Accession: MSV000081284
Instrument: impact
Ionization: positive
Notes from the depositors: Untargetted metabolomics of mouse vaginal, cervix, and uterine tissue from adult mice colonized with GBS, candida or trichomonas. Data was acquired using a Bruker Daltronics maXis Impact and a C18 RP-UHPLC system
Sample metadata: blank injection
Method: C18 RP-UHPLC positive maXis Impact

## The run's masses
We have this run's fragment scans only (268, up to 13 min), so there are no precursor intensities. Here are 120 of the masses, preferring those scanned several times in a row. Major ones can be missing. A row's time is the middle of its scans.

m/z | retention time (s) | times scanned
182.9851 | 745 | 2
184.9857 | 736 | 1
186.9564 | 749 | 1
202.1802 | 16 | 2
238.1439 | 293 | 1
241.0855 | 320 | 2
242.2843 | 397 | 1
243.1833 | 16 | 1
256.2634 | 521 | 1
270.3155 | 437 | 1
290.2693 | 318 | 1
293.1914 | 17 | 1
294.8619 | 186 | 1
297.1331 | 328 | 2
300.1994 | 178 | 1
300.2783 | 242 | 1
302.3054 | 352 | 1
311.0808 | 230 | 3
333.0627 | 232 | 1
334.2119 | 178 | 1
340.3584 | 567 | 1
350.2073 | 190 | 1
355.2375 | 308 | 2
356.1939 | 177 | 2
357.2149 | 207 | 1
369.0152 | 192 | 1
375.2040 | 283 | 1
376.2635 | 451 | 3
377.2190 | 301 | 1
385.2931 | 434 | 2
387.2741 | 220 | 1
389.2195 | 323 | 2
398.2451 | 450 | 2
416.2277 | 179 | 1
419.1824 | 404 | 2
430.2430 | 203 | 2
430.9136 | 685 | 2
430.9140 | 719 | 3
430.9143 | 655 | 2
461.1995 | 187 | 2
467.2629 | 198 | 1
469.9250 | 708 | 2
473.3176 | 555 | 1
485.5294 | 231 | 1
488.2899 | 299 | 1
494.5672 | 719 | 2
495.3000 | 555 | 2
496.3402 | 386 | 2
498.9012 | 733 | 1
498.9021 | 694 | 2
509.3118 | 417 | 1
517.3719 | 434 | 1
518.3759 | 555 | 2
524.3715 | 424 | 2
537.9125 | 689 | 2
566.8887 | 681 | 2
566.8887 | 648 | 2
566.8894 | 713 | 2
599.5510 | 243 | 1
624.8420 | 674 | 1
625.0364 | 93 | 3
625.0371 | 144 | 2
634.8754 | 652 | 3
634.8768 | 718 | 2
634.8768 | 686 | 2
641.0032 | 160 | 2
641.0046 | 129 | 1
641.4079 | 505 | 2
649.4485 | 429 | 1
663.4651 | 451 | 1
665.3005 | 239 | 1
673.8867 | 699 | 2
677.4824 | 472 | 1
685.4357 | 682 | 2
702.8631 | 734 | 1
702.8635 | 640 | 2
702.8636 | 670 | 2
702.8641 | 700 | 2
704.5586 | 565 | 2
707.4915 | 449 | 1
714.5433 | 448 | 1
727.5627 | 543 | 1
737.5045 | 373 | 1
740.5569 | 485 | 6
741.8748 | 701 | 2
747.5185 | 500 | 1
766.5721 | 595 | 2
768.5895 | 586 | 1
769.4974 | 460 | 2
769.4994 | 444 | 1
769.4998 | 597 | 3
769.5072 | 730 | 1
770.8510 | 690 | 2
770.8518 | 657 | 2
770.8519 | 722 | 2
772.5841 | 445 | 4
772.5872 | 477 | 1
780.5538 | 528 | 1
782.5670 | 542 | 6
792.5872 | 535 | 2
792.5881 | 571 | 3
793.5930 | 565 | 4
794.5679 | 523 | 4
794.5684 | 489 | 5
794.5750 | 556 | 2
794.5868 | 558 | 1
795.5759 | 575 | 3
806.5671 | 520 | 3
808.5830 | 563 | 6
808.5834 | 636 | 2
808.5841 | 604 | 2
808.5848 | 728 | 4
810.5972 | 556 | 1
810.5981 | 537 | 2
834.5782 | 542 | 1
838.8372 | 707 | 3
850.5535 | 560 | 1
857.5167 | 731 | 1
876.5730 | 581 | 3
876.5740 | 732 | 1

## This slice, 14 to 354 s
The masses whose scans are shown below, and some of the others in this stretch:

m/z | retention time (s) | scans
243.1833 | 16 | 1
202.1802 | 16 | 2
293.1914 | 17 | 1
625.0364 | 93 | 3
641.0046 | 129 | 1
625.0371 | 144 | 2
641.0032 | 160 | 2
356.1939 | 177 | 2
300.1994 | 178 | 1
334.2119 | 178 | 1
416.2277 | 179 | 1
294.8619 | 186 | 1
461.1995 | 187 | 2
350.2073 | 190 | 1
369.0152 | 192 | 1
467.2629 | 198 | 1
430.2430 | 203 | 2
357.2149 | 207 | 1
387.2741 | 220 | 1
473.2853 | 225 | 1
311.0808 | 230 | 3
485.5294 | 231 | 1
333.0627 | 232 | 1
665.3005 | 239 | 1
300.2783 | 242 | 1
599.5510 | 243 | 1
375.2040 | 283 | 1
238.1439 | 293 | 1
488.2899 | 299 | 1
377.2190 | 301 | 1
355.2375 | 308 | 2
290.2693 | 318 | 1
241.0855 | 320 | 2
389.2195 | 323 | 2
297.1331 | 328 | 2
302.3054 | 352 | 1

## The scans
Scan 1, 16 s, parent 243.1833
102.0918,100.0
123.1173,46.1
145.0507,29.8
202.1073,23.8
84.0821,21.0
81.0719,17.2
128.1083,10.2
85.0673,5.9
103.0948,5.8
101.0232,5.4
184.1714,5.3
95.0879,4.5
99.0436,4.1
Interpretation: Small ions: 128.1083 C7H14NO+, 123.1173 C9H15+. No confident formula. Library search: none.

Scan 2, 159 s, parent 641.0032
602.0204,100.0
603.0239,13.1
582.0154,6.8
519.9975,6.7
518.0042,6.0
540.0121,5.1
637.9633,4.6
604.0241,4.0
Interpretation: Likely inorganic or metal-containing ion. This scan alone may not settle the call.

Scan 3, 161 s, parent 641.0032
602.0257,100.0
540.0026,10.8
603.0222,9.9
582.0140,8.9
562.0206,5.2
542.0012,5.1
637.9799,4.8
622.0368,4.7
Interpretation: Likely inorganic or metal-containing ion. This scan alone may not settle the call.

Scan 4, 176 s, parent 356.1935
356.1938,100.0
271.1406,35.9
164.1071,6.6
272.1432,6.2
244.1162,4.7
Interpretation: Likely formula C18H27N3O3 ([M+Na]+, ion C18H27N3NaO3+). This ion alone may not settle the call.
Peak formulas, by exact mass:
  356.1938 precursor
  271.1406 C14H20N2NaO2+ (loss of C4H7NO)
  164.1071 C10H14NO+ (loss of C8H13N2NaO2)

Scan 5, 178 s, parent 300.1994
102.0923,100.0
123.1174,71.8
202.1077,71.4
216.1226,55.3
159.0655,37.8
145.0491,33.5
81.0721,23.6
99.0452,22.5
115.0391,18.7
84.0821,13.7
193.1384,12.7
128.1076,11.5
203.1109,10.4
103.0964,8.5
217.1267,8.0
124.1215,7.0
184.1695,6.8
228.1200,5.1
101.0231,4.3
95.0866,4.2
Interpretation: Probably not a sample metabolite as such: magnesium adduct ion, MgC12H31NO4Na+.

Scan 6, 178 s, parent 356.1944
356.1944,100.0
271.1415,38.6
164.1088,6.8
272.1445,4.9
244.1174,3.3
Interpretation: Likely formula C18H27N3O3 ([M+Na]+, ion C18H27N3NaO3+). This ion alone may not settle the call.
Peak formulas, by exact mass:
  356.1944 precursor
  271.1415 C14H20N2NaO2+ (loss of C4H7NO)

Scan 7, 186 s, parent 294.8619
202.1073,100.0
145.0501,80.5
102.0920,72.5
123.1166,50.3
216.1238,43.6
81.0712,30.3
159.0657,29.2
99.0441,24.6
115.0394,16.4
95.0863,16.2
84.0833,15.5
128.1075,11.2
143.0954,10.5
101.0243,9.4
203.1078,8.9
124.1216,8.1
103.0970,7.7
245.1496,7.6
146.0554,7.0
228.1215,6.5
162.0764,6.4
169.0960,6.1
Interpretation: No confident formula. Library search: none.

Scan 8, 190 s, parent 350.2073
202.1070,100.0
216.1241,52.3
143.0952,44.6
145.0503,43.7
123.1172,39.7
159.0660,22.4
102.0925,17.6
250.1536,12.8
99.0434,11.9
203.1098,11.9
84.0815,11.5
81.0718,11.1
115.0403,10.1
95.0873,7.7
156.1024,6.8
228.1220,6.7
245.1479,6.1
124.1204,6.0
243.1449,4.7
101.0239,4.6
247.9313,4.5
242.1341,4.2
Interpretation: Likely formula C18H27N3O4 ([M+H]+, ion C18H28N3O4+). This scan alone may not settle the call.
Structure candidates for C18H27N3O4 [M+H]+, most likely first:
  6% Leu-Ala-Phe, CC(C)CC(N)C(=O)NC(C)C(=O)NC(Cc1ccccc1)C(=O)O
  6% Phe-Ala-Ile, CCC(C)C(NC(=O)C(C)NC(=O)C(N)Cc1ccccc1)C(=O)O
  4% Phe-Ile-Ala, CCC(C)C(NC(=O)C(N)Cc1ccccc1)C(=O)NC(C)C(=O)O
  4% Ala-Phe-Leu, CC(C)CC(NC(=O)C(Cc1ccccc1)NC(=O)C(C)N)C(=O)O
  4% Phe-Leu-Ala, CC(C)CC(NC(=O)C(N)Cc1ccccc1)C(=O)NC(C)C(=O)O
  76% not listed
Peak formulas, by exact mass:
  250.1536 C13H20N3O2+ (loss of C5H8O2)
  228.1220 C11H18NO4+ (loss of C7H10N2)
  216.1241 C10H18NO4+ (loss of C8H10N2)
  202.1070 C9H16NO4+ (loss of C9H12N2)
  159.0660 C7H11O4+ (loss of C11H17N3)
  156.1024 C8H14NO2+ (loss of C10H14N2O2)
  145.0503 C6H9O4+
  123.1172 C9H15+
  115.0403 C5H7O3+
  102.0925 C5H12NO+
  101.0239 C4H5O3+
  99.0434 C5H7O2+
  84.0815 C5H10N+

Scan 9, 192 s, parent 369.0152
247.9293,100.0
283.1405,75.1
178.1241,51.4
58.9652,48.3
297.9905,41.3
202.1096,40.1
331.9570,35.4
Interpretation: Likely inorganic or metal-containing ion. This scan alone may not settle the call.

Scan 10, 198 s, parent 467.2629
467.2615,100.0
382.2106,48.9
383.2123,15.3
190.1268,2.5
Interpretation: Best ion formula, uncertain: C24H36N4NaO4+.
Structure candidates for C24H36N4O4 [M+Na]+, most likely first:
  7% CCCNC(=O)N(C)CC1Oc2ncc(C3=CCCC3)cc2C(=O)N(C(C)CO)CC1C
  4% CC(C)NC(=O)N1CCC(CC(=O)O)C(CCN2CC3CC(C2)c2cccc(=O)n2C3)C1
  89% not listed

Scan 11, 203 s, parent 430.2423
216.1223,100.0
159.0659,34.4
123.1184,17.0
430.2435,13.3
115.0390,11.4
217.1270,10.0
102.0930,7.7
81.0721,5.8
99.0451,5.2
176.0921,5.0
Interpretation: Likely COC(=O)CCC(=O)OCCN1C(C)(C)CC(OC(=O)CCC(=O)OC)CC1(C)C (C21H35NO8, [M+H]+).
Structure candidates for C21H35NO8 [M+H]+, most likely first:
  78% COC(=O)CCC(=O)OCCN1C(C)(C)CC(OC(=O)CCC(=O)OC)CC1(C)C
  22% not listed
Peak formulas, by exact mass:
  430.2435 precursor
  216.1223 C10H18NO4+
  176.0921 C7H14NO4+
  159.0659 C7H11O4+ (piece *CCOC(=O)CCC(=O)OC)
  115.0390 C5H7O3+ (piece *C(=O)CCC(=O)OC)
  99.0451 C5H7O2+

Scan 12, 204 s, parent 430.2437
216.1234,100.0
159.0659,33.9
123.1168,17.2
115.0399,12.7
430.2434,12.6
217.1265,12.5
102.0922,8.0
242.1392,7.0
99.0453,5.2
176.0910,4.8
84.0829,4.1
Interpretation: Likely COC(=O)CCC(=O)OCCN1C(C)(C)CC(OC(=O)CCC(=O)OC)CC1(C)C (C21H35NO8, [M+H]+).
Structure candidates for C21H35NO8 [M+H]+, most likely first:
  78% COC(=O)CCC(=O)OCCN1C(C)(C)CC(OC(=O)CCC(=O)OC)CC1(C)C
  22% not listed
Peak formulas, by exact mass:
  430.2434 precursor
  242.1392 C12H20NO4+ (loss of C9H16O4)
  216.1234 C10H18NO4+
  176.0910 C7H14NO4+
  159.0659 C7H11O4+ (piece *CCOC(=O)CCC(=O)OC)
  123.1168 C9H15+
  115.0399 C5H7O3+ (piece *C(=O)CCC(=O)OC)
  102.0922 C5H12NO+
  99.0453 C5H7O2+

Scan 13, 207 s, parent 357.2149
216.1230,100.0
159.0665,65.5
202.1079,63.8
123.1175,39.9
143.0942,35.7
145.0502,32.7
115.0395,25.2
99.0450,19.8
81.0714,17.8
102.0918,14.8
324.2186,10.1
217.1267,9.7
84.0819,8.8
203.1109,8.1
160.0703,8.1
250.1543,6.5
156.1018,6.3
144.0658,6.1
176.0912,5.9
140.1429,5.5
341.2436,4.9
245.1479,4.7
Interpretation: Probably not a sample metabolite as such: magnesium adduct ion, MgC17H34N2O2Cl+.

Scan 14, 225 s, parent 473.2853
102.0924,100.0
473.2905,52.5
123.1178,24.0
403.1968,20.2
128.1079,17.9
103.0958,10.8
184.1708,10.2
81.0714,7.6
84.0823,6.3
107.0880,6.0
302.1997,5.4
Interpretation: Small ions: 128.1079 C7H14NO+, 123.1178 C9H15+, 102.0924 C5H12NO+. No confident formula. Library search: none.

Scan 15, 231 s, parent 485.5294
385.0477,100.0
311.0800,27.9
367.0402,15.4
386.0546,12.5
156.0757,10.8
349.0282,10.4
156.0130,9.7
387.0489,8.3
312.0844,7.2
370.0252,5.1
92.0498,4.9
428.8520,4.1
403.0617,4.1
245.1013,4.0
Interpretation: Likely inorganic or metal-containing ion. This scan alone may not settle the call.

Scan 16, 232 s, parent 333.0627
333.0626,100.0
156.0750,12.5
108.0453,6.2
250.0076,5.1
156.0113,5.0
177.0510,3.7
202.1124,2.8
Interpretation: Composition C12H14N4NaO4S+; not identified further. This scan alone may not settle the call.

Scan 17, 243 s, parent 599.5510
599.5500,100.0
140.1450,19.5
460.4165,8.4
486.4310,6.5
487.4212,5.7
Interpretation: Best ion formula, uncertain: C35H67N8+. This scan alone may not settle the call.

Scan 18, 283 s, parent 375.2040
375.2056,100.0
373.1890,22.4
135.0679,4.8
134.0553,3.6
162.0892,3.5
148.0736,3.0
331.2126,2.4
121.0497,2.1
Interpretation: Best ion formula, uncertain: C24H27N2O2+. This scan alone may not settle the call.

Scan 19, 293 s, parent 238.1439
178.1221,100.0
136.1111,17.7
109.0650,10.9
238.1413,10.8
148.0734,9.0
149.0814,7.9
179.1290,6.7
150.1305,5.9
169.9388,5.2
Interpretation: Likely formula C13H19NO3 ([M+H]+, ion C13H20NO3+).
Peak formulas, by exact mass:
  238.1413 precursor
  178.1221 C11H16NO+ (loss of C2H4O2)
  136.1111 C9H14N+ (loss of C4H6O3)
  109.0650 C7H9O+ (loss of C6H11NO2)

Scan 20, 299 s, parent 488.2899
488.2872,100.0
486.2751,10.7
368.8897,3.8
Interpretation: Best ion formula, uncertain: C28H39N3NaO3+. This scan alone may not settle the call.

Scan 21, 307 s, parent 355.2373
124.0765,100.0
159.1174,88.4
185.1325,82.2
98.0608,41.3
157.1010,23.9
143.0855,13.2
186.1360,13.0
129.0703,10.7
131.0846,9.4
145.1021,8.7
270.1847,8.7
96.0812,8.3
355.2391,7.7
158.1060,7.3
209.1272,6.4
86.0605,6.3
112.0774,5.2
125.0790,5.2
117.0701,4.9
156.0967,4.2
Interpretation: Best ion formula, uncertain: C22H31N2O2+.
Peak formulas, by exact mass:
  355.2391 precursor
  270.1847 C18H24NO+ (loss of C4H7NO)
  185.1325 C14H17+ (loss of C8H14N2O2)
  159.1174 C12H15+ (loss of C10H16N2O2)
  157.1010 C12H13+ (loss of C10H18N2O2)
  145.1021 C11H13+
  143.0855 C11H11+
  131.0846 C10H11+
  129.0703 C10H9+
  124.0765 C7H10NO+
  117.0701 C9H9+
  98.0608 C5H8NO+
  96.0812 C6H10N+
  86.0605 C4H8NO+

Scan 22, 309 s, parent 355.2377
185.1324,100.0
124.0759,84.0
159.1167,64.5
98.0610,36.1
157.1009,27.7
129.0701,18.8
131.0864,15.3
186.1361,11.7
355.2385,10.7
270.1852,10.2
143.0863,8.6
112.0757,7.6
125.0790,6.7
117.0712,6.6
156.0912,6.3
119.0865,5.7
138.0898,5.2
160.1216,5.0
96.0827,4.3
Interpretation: Best ion formula, uncertain: C22H31N2O2+.
Peak formulas, by exact mass:
  355.2385 precursor
  270.1852 C18H24NO+ (loss of C4H7NO)
  185.1324 C14H17+ (loss of C8H14N2O2)
  159.1167 C12H15+ (loss of C10H16N2O2)
  157.1009 C12H13+ (loss of C10H18N2O2)
  143.0863 C11H11+
  131.0864 C10H11+
  129.0701 C10H9+
  124.0759 C7H10NO+
  119.0865 C9H11+
  112.0757 C6H10NO+
  98.0610 C5H8NO+

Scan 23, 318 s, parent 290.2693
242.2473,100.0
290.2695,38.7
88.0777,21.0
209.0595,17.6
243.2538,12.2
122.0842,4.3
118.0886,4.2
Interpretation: Best ion formula, uncertain: C16H36NO3+. The call may need more than this one scan.
Structure candidates for C16H35NO3 [M+H]+, most likely first:
  39% N,N-bis(2-hydroxyethyl)dodecan-1-amine oxide, CCCCCCCCCCCC[N+]([O-])(CCO)CCO
  61% not listed
Peak formulas, by exact mass:
  290.2695 precursor
  242.2473 C15H32NO+ (loss of CH4O2)

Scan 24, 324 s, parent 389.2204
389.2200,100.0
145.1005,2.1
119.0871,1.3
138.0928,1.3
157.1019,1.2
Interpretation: Best ion formula, uncertain: C21H25N8+. This scan alone may not settle the call.
Peak formulas, by exact mass:
  389.2200 precursor
  157.1019 C12H13+
  145.1005 C11H13+

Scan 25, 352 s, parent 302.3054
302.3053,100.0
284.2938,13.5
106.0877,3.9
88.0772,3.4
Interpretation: Likely formula C18H39NO2 ([M+H]+, ion C18H40NO2+). This scan alone may not settle the call.
Structure candidates for C18H39NO2 [M+H]+, most likely first:
  31% 2,2'-(Tetradecylimino)diethanol, CCCCCCCCCCCCCCN(CCO)CCO
  69% not listed
Peak formulas, by exact mass:
  302.3053 precursor
  284.2938 C18H38NO+ (loss of H2O)

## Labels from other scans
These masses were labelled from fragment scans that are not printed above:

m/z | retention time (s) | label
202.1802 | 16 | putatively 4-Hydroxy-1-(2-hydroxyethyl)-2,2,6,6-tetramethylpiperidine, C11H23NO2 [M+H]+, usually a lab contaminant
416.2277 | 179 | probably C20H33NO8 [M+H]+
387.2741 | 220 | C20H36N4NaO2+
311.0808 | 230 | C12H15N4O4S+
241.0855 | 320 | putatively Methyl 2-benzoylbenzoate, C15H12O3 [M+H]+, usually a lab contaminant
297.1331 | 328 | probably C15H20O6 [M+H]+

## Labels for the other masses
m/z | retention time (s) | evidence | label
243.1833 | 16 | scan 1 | unknown
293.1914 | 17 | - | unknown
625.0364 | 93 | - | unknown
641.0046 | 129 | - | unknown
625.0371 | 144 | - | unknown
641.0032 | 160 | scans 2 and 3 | probably an inorganic or metal-containing ion
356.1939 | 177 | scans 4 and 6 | probably C18H27N3O3 [M+Na]+
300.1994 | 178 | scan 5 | probably a magnesium adduct ion
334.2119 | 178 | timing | probably [M+H]+ of the molecule that gives 356.1939 (C18H27N3O3)
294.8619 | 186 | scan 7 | unknown
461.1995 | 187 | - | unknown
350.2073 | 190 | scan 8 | probably C18H27N3O4 [M+H]+
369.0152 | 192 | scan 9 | probably an inorganic or metal-containing ion
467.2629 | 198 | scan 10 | tentatively C24H36N4NaO4+
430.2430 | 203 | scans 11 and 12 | likely COC(=O)CCC(=O)OCCN1C(C)(C)CC(OC(=O)CCC(=O)OC)CC1(C)C, C21H35NO8 [M+H]+, usually a lab contaminant
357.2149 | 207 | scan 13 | probably a magnesium adduct ion
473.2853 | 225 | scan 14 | unknown
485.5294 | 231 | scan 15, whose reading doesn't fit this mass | unknown
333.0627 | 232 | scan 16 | probably C12H14N4NaO4S+
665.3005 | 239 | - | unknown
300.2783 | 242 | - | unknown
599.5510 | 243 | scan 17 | tentatively C35H67N8+
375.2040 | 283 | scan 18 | tentatively C24H27N2O2+
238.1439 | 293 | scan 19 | probably C13H19NO3 [M+H]+
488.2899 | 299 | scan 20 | tentatively C28H39N3NaO3+
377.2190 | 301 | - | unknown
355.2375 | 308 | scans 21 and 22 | tentatively C22H31N2O2+
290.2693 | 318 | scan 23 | tentatively C16H36NO3+
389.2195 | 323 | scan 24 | tentatively C21H25N8+
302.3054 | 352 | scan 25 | probably C18H39NO2 [M+H]+

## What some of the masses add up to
- At 177 s, 2 masses probably come from one molecule, C18H27N3O3: 356.1939 [M+Na]+ and 334.2119 [M+H]+.